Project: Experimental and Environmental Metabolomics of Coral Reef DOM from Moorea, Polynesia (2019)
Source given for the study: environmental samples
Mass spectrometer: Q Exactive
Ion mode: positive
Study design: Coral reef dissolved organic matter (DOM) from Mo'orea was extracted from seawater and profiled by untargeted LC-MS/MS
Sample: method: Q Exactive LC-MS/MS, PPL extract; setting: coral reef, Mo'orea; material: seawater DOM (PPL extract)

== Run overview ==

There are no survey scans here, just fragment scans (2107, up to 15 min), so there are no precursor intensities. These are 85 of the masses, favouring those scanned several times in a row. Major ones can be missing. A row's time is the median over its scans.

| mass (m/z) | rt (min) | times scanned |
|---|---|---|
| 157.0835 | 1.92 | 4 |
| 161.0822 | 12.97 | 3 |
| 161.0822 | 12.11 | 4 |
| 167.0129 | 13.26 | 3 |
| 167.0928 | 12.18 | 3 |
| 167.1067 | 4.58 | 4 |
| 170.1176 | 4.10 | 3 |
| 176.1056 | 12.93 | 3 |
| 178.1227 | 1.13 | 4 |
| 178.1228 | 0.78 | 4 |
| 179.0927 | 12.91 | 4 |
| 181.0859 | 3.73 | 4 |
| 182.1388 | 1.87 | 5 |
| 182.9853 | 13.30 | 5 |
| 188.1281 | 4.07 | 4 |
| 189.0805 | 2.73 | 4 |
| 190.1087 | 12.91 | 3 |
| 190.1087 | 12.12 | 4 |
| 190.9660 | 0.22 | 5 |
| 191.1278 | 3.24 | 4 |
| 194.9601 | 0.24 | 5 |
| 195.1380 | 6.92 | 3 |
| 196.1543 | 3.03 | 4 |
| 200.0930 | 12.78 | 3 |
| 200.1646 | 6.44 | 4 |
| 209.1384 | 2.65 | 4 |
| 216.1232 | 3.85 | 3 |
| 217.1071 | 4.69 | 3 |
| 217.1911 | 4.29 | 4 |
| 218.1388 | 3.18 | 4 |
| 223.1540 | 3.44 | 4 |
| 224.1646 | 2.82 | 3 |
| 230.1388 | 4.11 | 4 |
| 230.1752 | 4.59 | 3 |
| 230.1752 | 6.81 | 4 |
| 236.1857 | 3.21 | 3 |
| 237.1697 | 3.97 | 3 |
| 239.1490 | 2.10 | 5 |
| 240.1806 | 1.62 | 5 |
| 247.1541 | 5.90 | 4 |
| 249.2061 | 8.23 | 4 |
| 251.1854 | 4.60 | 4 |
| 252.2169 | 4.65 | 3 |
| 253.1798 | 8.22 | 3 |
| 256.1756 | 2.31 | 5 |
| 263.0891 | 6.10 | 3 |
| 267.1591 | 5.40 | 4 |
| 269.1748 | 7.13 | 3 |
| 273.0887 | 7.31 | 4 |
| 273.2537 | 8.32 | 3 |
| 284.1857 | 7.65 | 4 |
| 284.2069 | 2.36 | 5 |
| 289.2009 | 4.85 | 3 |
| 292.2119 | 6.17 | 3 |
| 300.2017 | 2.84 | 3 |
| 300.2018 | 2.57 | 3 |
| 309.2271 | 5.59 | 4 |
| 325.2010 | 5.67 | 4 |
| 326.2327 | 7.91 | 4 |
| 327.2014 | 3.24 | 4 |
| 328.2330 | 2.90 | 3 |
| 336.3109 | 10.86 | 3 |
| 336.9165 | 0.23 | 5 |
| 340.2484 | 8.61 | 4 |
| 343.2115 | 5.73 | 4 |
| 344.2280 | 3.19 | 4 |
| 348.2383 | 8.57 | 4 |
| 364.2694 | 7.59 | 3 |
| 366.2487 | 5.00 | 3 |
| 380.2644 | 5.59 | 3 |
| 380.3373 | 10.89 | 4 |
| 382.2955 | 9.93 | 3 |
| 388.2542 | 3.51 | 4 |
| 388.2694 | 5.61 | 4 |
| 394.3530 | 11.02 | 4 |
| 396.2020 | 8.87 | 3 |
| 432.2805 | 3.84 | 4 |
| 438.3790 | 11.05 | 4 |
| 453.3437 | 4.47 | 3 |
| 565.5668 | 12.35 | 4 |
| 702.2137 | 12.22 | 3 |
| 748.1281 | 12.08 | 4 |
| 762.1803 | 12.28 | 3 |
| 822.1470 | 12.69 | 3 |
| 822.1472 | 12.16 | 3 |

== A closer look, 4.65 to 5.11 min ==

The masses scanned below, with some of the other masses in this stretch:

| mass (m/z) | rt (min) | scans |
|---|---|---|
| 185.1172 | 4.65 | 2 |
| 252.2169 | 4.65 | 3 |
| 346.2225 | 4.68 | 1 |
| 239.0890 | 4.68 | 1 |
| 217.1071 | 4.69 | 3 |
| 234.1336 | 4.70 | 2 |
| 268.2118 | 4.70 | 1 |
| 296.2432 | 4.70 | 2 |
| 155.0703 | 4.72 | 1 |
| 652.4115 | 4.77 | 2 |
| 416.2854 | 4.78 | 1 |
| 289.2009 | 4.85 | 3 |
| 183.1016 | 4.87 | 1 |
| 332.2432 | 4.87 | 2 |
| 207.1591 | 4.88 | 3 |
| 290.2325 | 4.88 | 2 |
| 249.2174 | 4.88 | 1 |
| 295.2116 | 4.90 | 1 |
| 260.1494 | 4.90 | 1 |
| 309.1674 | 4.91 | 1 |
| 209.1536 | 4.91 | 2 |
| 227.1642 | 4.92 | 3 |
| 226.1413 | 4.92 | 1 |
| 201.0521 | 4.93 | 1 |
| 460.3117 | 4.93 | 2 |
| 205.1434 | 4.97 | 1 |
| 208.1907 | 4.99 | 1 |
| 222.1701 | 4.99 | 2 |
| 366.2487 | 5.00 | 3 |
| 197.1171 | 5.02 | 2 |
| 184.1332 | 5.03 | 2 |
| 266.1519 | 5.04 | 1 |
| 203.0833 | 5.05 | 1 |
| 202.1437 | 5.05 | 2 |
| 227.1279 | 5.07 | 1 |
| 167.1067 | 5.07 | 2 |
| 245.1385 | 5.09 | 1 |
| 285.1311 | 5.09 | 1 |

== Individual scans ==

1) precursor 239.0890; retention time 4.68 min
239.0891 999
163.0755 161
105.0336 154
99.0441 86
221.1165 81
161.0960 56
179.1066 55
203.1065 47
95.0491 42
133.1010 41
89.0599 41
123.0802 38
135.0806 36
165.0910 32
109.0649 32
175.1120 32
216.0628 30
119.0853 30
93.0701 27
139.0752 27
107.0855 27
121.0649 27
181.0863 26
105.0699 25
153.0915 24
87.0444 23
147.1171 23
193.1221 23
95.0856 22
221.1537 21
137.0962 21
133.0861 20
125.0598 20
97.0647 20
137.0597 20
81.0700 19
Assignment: Tentative composition C10H16NaO5+. Another ion of the same compound would help confirm this.
Annotated peaks:
  239.0891 = precursor
  181.0863 = C10H13O3+
  165.0910 = C10H13O2+
  163.0755 = C10H11O2+
  153.0915 = C9H13O2+
  139.0752 = C8H11O2+
  137.0962 = C9H13O+
  137.0597 = C8H9O2+
  135.0806 = C9H11O+
  133.0861 = C6H13O3+
  125.0598 = C7H9O2+
  123.0802 = C8H11O+
  121.0649 = C8H9O+
  119.0853 = C9H11+
  109.0649 = C7H9O+
  107.0855 = C8H11+
  105.0699 = C8H9+
  105.0336 = C7H5O+
  99.0441 = C5H7O2+
  97.0647 = C6H9O+
  95.0856 = C7H11+
  95.0491 = C6H7O+
  93.0701 = C7H9+
  89.0599 = C4H9O2+
  87.0444 = C4H7O2+
  81.0700 = C6H9+

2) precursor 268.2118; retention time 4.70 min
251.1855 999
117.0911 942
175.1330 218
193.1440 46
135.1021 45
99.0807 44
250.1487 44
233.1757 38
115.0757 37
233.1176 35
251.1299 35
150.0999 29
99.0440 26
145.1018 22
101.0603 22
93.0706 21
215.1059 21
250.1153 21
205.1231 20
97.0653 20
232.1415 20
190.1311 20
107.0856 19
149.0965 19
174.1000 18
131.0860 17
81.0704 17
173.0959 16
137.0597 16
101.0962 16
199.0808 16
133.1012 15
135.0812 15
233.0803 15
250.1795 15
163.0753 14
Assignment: Likely formula C12H26O5 ([M+NH4]+, ion C12H30NO5+). Likely class: Organooxygen compounds.
Structure candidates for C12H26O5 [M+NH4]+, most likely first:
  3-[3-[3-(3-hydroxypropoxy)propoxy]propoxy]propan-1-ol, OCCCOCCCOCCCOCCCO (0.22)
  CC(O)COCC(C)OC(C)COCC(C)O (0.10)
  CC(O)COC(C)COCC(C)OCC(C)O (0.03)
  other (0.65)
Annotated peaks:
  251.1855 = C12H27O5+
  193.1440 = C9H21O4+
  175.1330 = C9H19O3+
  135.1021 = C6H15O3+
  117.0911 = C6H13O2+
  99.0807 = C6H11O+

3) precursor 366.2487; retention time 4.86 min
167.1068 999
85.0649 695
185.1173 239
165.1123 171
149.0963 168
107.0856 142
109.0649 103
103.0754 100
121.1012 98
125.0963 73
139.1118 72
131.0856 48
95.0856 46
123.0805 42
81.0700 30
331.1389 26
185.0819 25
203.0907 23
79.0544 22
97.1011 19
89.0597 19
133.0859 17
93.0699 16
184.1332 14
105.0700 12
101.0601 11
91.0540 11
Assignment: Tentative composition C17H36NO7+. This scan alone may not settle the call.
Annotated peaks:
  185.1173 = C10H17O3+
  167.1068 = C10H15O2+
  165.1123 = C7H17O4+
  149.0963 = C10H13O+
  139.1118 = C9H15O+
  131.0856 = C10H11+
  125.0963 = C8H13O+
  123.0805 = C8H11O+
  109.0649 = C7H9O+
  107.0856 = C8H11+
  103.0754 = C5H11O2+
  95.0856 = C7H11+
  85.0649 = C5H9O+

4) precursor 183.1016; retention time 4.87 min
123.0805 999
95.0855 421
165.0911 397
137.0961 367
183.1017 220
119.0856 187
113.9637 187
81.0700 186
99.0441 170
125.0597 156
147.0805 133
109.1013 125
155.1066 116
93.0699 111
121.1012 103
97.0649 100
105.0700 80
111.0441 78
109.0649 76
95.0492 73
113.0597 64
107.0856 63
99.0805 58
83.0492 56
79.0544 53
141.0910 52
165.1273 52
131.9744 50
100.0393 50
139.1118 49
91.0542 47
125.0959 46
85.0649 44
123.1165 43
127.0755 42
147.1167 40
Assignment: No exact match. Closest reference: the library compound, COc1ccc(OC)c(CCN)c1 ([M+H]+ 182.1176), shifted by +0.9840 (+O -HN). So [M+H]+ of C10H14O3. The formula is firmer than the structure.
Annotated peaks:
  183.1017 = precursor
  165.0911 = C10H13O2+
  147.0805 = C10H11O+
  141.0910 = C8H13O2+
  137.0961 = C9H13O+
  125.0959 = C8H13O+
  125.0597 = C7H9O2+
  123.0805 = C8H11O+
  119.0856 = C9H11+
  113.0597 = C6H9O2+
  111.0441 = C6H7O2+
  109.1013 = C8H13+
  109.0649 = C7H9O+
  107.0856 = C8H11+
  105.0700 = C8H9+
  97.0649 = C6H9O+
  95.0855 = C7H11+
  93.0699 = C7H9+
  91.0542 = C7H7+
  83.0492 = C5H7O+
  81.0700 = C6H9+
  79.0544 = C6H7+

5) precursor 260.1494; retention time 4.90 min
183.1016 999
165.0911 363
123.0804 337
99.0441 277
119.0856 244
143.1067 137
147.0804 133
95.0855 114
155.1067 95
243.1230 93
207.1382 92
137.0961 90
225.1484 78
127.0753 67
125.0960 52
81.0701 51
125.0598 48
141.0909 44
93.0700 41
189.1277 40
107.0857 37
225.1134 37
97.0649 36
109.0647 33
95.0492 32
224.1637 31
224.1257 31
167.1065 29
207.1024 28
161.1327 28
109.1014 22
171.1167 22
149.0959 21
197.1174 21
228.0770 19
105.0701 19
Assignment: The ion is C12H22NO5+.
Annotated peaks:
  243.1230 = C12H19O5+
  183.1016 = C10H15O3+
  165.0911 = C10H13O2+
  155.1067 = C9H15O2+
  147.0804 = C10H11O+
  143.1067 = C8H15O2+
  141.0909 = C8H13O2+
  137.0961 = C9H13O+
  127.0753 = C7H11O2+
  125.0960 = C8H13O+
  125.0598 = C7H9O2+
  123.0804 = C8H11O+
  119.0856 = C9H11+
  99.0441 = C5H7O2+
  95.0855 = C7H11+
  93.0700 = C7H9+
  81.0701 = C6H9+

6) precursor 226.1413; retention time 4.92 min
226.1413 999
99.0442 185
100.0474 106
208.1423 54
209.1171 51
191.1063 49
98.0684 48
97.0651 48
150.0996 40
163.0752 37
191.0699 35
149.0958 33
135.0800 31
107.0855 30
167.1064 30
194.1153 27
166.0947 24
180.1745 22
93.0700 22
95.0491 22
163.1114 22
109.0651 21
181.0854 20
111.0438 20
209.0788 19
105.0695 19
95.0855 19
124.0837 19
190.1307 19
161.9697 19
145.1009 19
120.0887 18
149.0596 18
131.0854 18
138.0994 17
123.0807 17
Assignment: Precursor loses CH4O to 194.1153. Formula: undetermined. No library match.

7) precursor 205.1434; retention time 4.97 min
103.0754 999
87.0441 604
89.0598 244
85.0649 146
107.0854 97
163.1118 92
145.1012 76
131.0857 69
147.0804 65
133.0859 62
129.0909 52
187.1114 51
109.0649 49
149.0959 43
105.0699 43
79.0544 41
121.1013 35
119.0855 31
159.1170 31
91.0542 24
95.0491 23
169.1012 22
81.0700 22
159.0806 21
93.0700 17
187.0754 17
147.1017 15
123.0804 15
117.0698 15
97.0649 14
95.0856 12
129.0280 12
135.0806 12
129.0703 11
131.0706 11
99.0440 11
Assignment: The ion is C10H21O4+.
Annotated peaks:
  133.0859 = C6H13O3+
  129.0909 = C7H13O2+
  109.0649 = C7H9O+
  107.0854 = C8H11+
  105.0699 = C8H9+
  103.0754 = C5H11O2+
  89.0598 = C4H9O2+
  87.0441 = C4H7O2+
  85.0649 = C5H9O+
  79.0544 = C6H7+

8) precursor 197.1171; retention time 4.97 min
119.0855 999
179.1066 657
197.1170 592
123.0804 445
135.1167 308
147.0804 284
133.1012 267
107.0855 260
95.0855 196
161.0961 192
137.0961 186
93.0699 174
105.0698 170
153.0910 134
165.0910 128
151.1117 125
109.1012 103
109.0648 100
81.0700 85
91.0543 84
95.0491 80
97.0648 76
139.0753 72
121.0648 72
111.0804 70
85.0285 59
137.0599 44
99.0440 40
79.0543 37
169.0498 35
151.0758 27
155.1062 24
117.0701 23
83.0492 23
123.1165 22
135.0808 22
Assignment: The ion is C11H17O3+.
Annotated peaks:
  197.1170 = precursor
  179.1066 = C11H15O2+
  165.0910 = C10H13O2+
  161.0961 = C11H13O+
  153.0910 = C9H13O2+
  151.1117 = C10H15O+
  147.0804 = C10H11O+
  139.0753 = C8H11O2+
  137.0961 = C9H13O+
  137.0599 = C8H9O2+
  135.1167 = C10H15+
  133.1012 = C10H13+
  123.0804 = C8H11O+
  121.0648 = C8H9O+
  119.0855 = C9H11+
  111.0804 = C7H11O+
  109.1012 = C8H13+
  109.0648 = C7H9O+
  107.0855 = C8H11+
  105.0698 = C8H9+
  97.0648 = C6H9O+
  95.0855 = C7H11+
  95.0491 = C6H7O+
  93.0699 = C7H9+
  91.0543 = C7H7+
  85.0285 = C4H5O2+
  81.0700 = C6H9+

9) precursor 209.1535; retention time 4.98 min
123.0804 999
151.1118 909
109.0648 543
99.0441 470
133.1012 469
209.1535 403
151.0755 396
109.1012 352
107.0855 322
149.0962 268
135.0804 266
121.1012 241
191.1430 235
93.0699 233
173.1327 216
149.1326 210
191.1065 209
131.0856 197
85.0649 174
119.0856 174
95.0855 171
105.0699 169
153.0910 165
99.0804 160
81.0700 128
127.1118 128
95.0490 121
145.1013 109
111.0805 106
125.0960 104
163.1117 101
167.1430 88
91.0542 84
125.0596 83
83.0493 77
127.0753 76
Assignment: The ion is C13H21O2+.
Annotated peaks:
  209.1535 = precursor
  191.1430 = C13H19O+
  173.1327 = C13H17+
  167.1430 = C11H19O+
  163.1117 = C11H15O+
  153.0910 = C9H13O2+
  151.1118 = C10H15O+
  151.0755 = C9H11O2+
  149.1326 = C11H17+
  149.0962 = C10H13O+
  145.1013 = C11H13+
  135.0804 = C9H11O+
  133.1012 = C10H13+
  131.0856 = C10H11+
  127.1118 = C8H15O+
  127.0753 = C7H11O2+
  125.0960 = C8H13O+
  125.0596 = C7H9O2+
  123.0804 = C8H11O+
  119.0856 = C9H11+
  111.0805 = C7H11O+
  109.1012 = C8H13+
  109.0648 = C7H9O+
  107.0855 = C8H11+
  105.0699 = C8H9+
  99.0804 = C6H11O+
  99.0441 = C5H7O2+
  95.0855 = C7H11+
  95.0490 = C6H7O+
  93.0699 = C7H9+
  91.0542 = C7H7+
  85.0649 = C5H9O+
  83.0493 = C5H7O+
  81.0700 = C6H9+

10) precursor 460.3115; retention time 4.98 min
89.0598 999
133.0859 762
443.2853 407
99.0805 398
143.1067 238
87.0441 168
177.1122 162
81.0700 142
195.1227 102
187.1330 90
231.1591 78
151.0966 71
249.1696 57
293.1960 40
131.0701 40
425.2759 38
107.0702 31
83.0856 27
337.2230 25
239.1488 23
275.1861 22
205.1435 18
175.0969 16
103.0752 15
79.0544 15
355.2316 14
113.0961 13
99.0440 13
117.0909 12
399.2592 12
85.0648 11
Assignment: Likely formula C20H42O10 ([M+NH4]+, ion C20H46NO10+). Likely class: Organooxygen compounds.
Annotated peaks:
  443.2853 = C20H43O10+
  249.1696 = C12H25O5+
  231.1591 = C12H23O4+
  195.1227 = C8H19O5+
  187.1330 = C10H19O3+
  177.1122 = C8H17O4+
  151.0966 = C6H15O4+
  143.1067 = C8H15O2+
  133.0859 = C6H13O3+
  99.0805 = C6H11O+
  89.0598 = C4H9O2+
  87.0441 = C4H7O2+
  81.0700 = C6H9+

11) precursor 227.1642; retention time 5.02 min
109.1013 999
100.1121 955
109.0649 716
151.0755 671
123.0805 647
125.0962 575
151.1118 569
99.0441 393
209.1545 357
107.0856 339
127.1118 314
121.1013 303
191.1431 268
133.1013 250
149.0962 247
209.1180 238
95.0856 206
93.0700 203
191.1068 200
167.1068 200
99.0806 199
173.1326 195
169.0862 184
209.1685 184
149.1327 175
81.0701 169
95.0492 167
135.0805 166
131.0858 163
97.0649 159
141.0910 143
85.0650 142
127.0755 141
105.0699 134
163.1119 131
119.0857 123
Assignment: Likely formula C13H22O3 ([M+H]+, ion C13H23O3+).
Annotated peaks:
  209.1545 = C13H21O2+
  191.1431 = C13H19O+
  173.1326 = C13H17+
  169.0862 = C9H13O3+
  167.1068 = C10H15O2+
  163.1119 = C11H15O+
  151.1118 = C10H15O+
  149.1327 = C11H17+
  149.0962 = C10H13O+
  141.0910 = C8H13O2+
  133.1013 = C10H13+
  131.0858 = C10H11+
  127.1118 = C8H15O+
  127.0755 = C7H11O2+
  125.0962 = C8H13O+
  123.0805 = C8H11O+
  119.0857 = C9H11+
  109.1013 = C8H13+
  109.0649 = C7H9O+
  107.0856 = C8H11+
  105.0699 = C8H9+
  99.0806 = C6H11O+
  99.0441 = C5H7O2+
  97.0649 = C6H9O+
  95.0856 = C7H11+
  95.0492 = C6H7O+
  93.0700 = C7H9+
  85.0650 = C5H9O+
  81.0701 = C6H9+

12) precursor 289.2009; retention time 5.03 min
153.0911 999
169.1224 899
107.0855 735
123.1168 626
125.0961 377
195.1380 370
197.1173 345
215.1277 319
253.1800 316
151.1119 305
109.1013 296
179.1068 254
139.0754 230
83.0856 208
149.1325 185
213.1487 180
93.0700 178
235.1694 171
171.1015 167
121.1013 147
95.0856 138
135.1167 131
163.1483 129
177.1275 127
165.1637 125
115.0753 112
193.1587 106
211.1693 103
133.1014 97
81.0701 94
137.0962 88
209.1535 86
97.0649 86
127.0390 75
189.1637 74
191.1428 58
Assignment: Likely formula C15H28O5 ([M+H]+, ion C15H29O5+).
Annotated peaks:
  253.1800 = C15H25O3+
  235.1694 = C15H23O2+
  215.1277 = C11H19O4+
  213.1487 = C12H21O3+
  211.1693 = C13H23O2+
  209.1535 = C13H21O2+
  195.1380 = C12H19O2+
  193.1587 = C13H21O+
  191.1428 = C13H19O+
  189.1637 = C14H21+
  177.1275 = C12H17O+
  171.1015 = C9H15O3+
  169.1224 = C10H17O2+
  165.1637 = C12H21+
  163.1483 = C12H19+
  153.0911 = C9H13O2+
  151.1119 = C10H15O+
  149.1325 = C11H17+
  139.0754 = C8H11O2+
  137.0962 = C9H13O+
  135.1167 = C10H15+
  133.1014 = C10H13+
  127.0390 = C6H7O3+
  125.0961 = C8H13O+
  123.1168 = C9H15+
  115.0753 = C6H11O2+
  109.1013 = C8H13+
  107.0855 = C8H11+
  97.0649 = C6H9O+
  95.0856 = C7H11+
  93.0700 = C7H9+
  83.0856 = C6H11+
  81.0701 = C6H9+

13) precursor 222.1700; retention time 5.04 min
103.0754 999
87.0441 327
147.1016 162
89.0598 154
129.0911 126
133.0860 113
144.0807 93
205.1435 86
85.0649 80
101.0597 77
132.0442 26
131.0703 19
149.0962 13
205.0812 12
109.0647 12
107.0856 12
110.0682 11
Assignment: The ion is C10H24NO4+.
Annotated peaks:
  205.1435 = C10H21O4+
  147.1016 = C7H15O3+
  133.0860 = C6H13O3+
  129.0911 = C7H13O2+
  103.0754 = C5H11O2+
  101.0597 = C5H9O2+
  89.0598 = C4H9O2+
  87.0441 = C4H7O2+
  85.0649 = C5H9O+

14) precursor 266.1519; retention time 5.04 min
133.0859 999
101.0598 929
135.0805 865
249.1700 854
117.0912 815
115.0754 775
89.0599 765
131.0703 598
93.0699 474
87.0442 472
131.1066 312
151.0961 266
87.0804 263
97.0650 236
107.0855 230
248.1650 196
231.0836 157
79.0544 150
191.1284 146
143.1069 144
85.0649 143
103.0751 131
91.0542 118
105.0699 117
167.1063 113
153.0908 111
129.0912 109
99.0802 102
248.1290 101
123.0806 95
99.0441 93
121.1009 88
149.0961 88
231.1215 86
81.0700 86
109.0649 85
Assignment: By mass alone: 149.0961 C10H13O+, 143.1069 C8H15O2+, 135.0805 C9H11O+, 133.0859 C6H13O3+, 131.1066 C7H15O2+, 131.0703 C6H11O3+, 129.0912 C7H13O2+, 123.0806 C8H11O+, 117.0912 C6H13O2+, 115.0754 C6H11O2+, 109.0649 C7H9O+, 107.0855 C8H11+, 105.0699 C8H9+, 103.0751 C5H11O2+, 101.0598 C5H9O2+, 99.0802 C6H11O+, 99.0441 C5H7O2+, 97.0650 C6H9O+, 93.0699 C7H9+, 91.0542 C7H7+, 89.0599 C4H9O2+, 87.0804 C5H11O+, 87.0442 C4H7O2+, 85.0649 C5H9O+, 81.0700 C6H9+, 79.0544 C6H7+. Possible markers: 133.0859 (polyethylene glycol unit), 89.0599 (polyethylene glycol unit). Formula: undetermined. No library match.

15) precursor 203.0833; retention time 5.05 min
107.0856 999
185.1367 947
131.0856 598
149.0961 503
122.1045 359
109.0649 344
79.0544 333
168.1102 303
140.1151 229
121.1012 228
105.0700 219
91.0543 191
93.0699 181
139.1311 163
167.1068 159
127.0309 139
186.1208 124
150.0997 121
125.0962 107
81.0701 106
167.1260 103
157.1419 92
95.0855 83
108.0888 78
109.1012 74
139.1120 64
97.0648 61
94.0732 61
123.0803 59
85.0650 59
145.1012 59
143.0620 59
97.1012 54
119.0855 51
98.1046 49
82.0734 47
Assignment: Precursor loses HCl to 167.1068. By mass alone: 167.1068 C10H15O2+, 139.1120 C9H15O+, 131.0856 C10H11+, 125.0962 C8H13O+, 123.0803 C8H11O+, 119.0855 C9H11+, 109.1012 C8H13+, 109.0649 C7H9O+, 107.0856 C8H11+, 105.0700 C8H9+, 97.1012 C7H13+, 97.0648 C6H9O+, 95.0855 C7H11+, 93.0699 C7H9+, 91.0543 C7H7+, 85.0650 C5H9O+, 81.0701 C6H9+, 79.0544 C6H7+. Possible markers: 91.0543 (benzyl or tropylium). Formula: undetermined. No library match.

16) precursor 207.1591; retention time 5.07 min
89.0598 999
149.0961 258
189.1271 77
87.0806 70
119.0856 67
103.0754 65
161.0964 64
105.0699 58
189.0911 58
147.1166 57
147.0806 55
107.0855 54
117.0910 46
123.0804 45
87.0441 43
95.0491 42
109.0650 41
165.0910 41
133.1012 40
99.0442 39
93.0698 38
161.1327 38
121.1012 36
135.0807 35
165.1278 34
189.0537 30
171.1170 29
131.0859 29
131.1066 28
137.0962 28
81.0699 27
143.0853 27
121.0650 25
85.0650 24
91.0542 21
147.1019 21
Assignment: Likely formula C10H22O4 ([M+H]+, ion C10H23O4+).
Annotated peaks:
  123.0804 = C8H11O+
  119.0856 = C9H11+
  117.0910 = C6H13O2+
  109.0650 = C7H9O+
  107.0855 = C8H11+
  105.0699 = C8H9+
  103.0754 = C5H11O2+
  95.0491 = C6H7O+
  89.0598 = C4H9O2+
  87.0806 = C5H11O+
  87.0441 = C4H7O2+

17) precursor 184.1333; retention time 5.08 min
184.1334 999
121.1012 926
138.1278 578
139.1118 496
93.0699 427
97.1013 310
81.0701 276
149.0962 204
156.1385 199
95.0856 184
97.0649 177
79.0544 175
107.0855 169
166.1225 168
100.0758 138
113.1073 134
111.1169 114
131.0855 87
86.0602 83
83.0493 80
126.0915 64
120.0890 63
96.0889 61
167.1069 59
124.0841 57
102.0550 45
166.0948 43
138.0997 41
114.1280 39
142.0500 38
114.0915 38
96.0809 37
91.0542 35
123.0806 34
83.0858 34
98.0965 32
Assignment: The ion is C10H18NO2+.
Annotated peaks:
  184.1334 = precursor
  167.1069 = C10H15O2+
  166.1225 = C10H16NO+
  156.1385 = C9H18NO+
  149.0962 = C10H13O+
  139.1118 = C9H15O+
  138.1278 = C9H16N+
  131.0855 = C10H11+
  126.0915 = C7H12NO+
  114.1280 = C7H16N+
  114.0915 = C6H12NO+
  111.1169 = C8H15+
  107.0855 = C8H11+
  102.0550 = C4H8NO2+
  100.0758 = C5H10NO+
  97.1013 = C7H13+
  97.0649 = C6H9O+
  96.0809 = C6H10N+
  95.0856 = C7H11+
  93.0699 = C7H9+
  86.0602 = C4H8NO+
  83.0493 = C5H7O+
  81.0701 = C6H9+
  79.0544 = C6H7+

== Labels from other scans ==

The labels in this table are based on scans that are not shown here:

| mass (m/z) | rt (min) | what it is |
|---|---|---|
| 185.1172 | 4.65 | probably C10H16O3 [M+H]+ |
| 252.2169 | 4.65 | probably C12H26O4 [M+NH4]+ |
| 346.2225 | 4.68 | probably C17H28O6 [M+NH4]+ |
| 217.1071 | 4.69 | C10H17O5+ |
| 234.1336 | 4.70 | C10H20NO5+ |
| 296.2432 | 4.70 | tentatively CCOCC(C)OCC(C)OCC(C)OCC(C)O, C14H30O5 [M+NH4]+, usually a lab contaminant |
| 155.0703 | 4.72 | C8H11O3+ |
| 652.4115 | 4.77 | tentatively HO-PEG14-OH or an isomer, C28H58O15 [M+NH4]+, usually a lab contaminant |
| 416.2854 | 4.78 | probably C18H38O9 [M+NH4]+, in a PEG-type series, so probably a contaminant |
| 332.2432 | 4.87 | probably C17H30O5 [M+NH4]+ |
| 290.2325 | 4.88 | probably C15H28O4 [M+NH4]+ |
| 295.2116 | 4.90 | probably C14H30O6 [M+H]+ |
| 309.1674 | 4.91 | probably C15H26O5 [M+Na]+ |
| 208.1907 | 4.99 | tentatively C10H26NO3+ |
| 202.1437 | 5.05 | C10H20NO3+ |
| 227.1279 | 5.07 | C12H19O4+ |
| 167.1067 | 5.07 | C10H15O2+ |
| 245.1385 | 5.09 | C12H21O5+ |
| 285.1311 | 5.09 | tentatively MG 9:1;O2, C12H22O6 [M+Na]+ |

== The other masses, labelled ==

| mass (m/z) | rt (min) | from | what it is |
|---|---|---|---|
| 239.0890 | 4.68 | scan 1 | tentatively C10H16NaO5+ |
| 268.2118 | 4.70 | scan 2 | probably C12H26O5 [M+NH4]+ |
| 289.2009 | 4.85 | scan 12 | probably C15H28O5 [M+H]+ |
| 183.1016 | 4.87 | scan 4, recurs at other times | probably C10H14O3 [M+H]+ (perhaps background, or a peak's tail) |
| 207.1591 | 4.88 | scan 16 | probably C10H22O4 [M+H]+ |
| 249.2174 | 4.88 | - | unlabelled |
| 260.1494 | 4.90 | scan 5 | C12H22NO5+ |
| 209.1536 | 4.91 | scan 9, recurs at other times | C13H21O2+ (perhaps background, or a peak's tail) |
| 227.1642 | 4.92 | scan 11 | probably C13H22O3 [M+H]+ |
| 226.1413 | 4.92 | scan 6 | unlabelled |
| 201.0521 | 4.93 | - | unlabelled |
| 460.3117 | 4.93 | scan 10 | probably C20H42O10 [M+NH4]+, in a PEG-type series, so probably a contaminant |
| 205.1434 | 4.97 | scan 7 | C10H21O4+ |
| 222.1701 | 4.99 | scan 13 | C10H24NO4+ |
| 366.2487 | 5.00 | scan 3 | tentatively C17H36NO7+ |
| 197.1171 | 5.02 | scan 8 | C11H17O3+ |
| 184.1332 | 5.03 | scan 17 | C10H18NO2+ |
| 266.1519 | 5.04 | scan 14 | unlabelled |
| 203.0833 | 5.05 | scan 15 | unlabelled |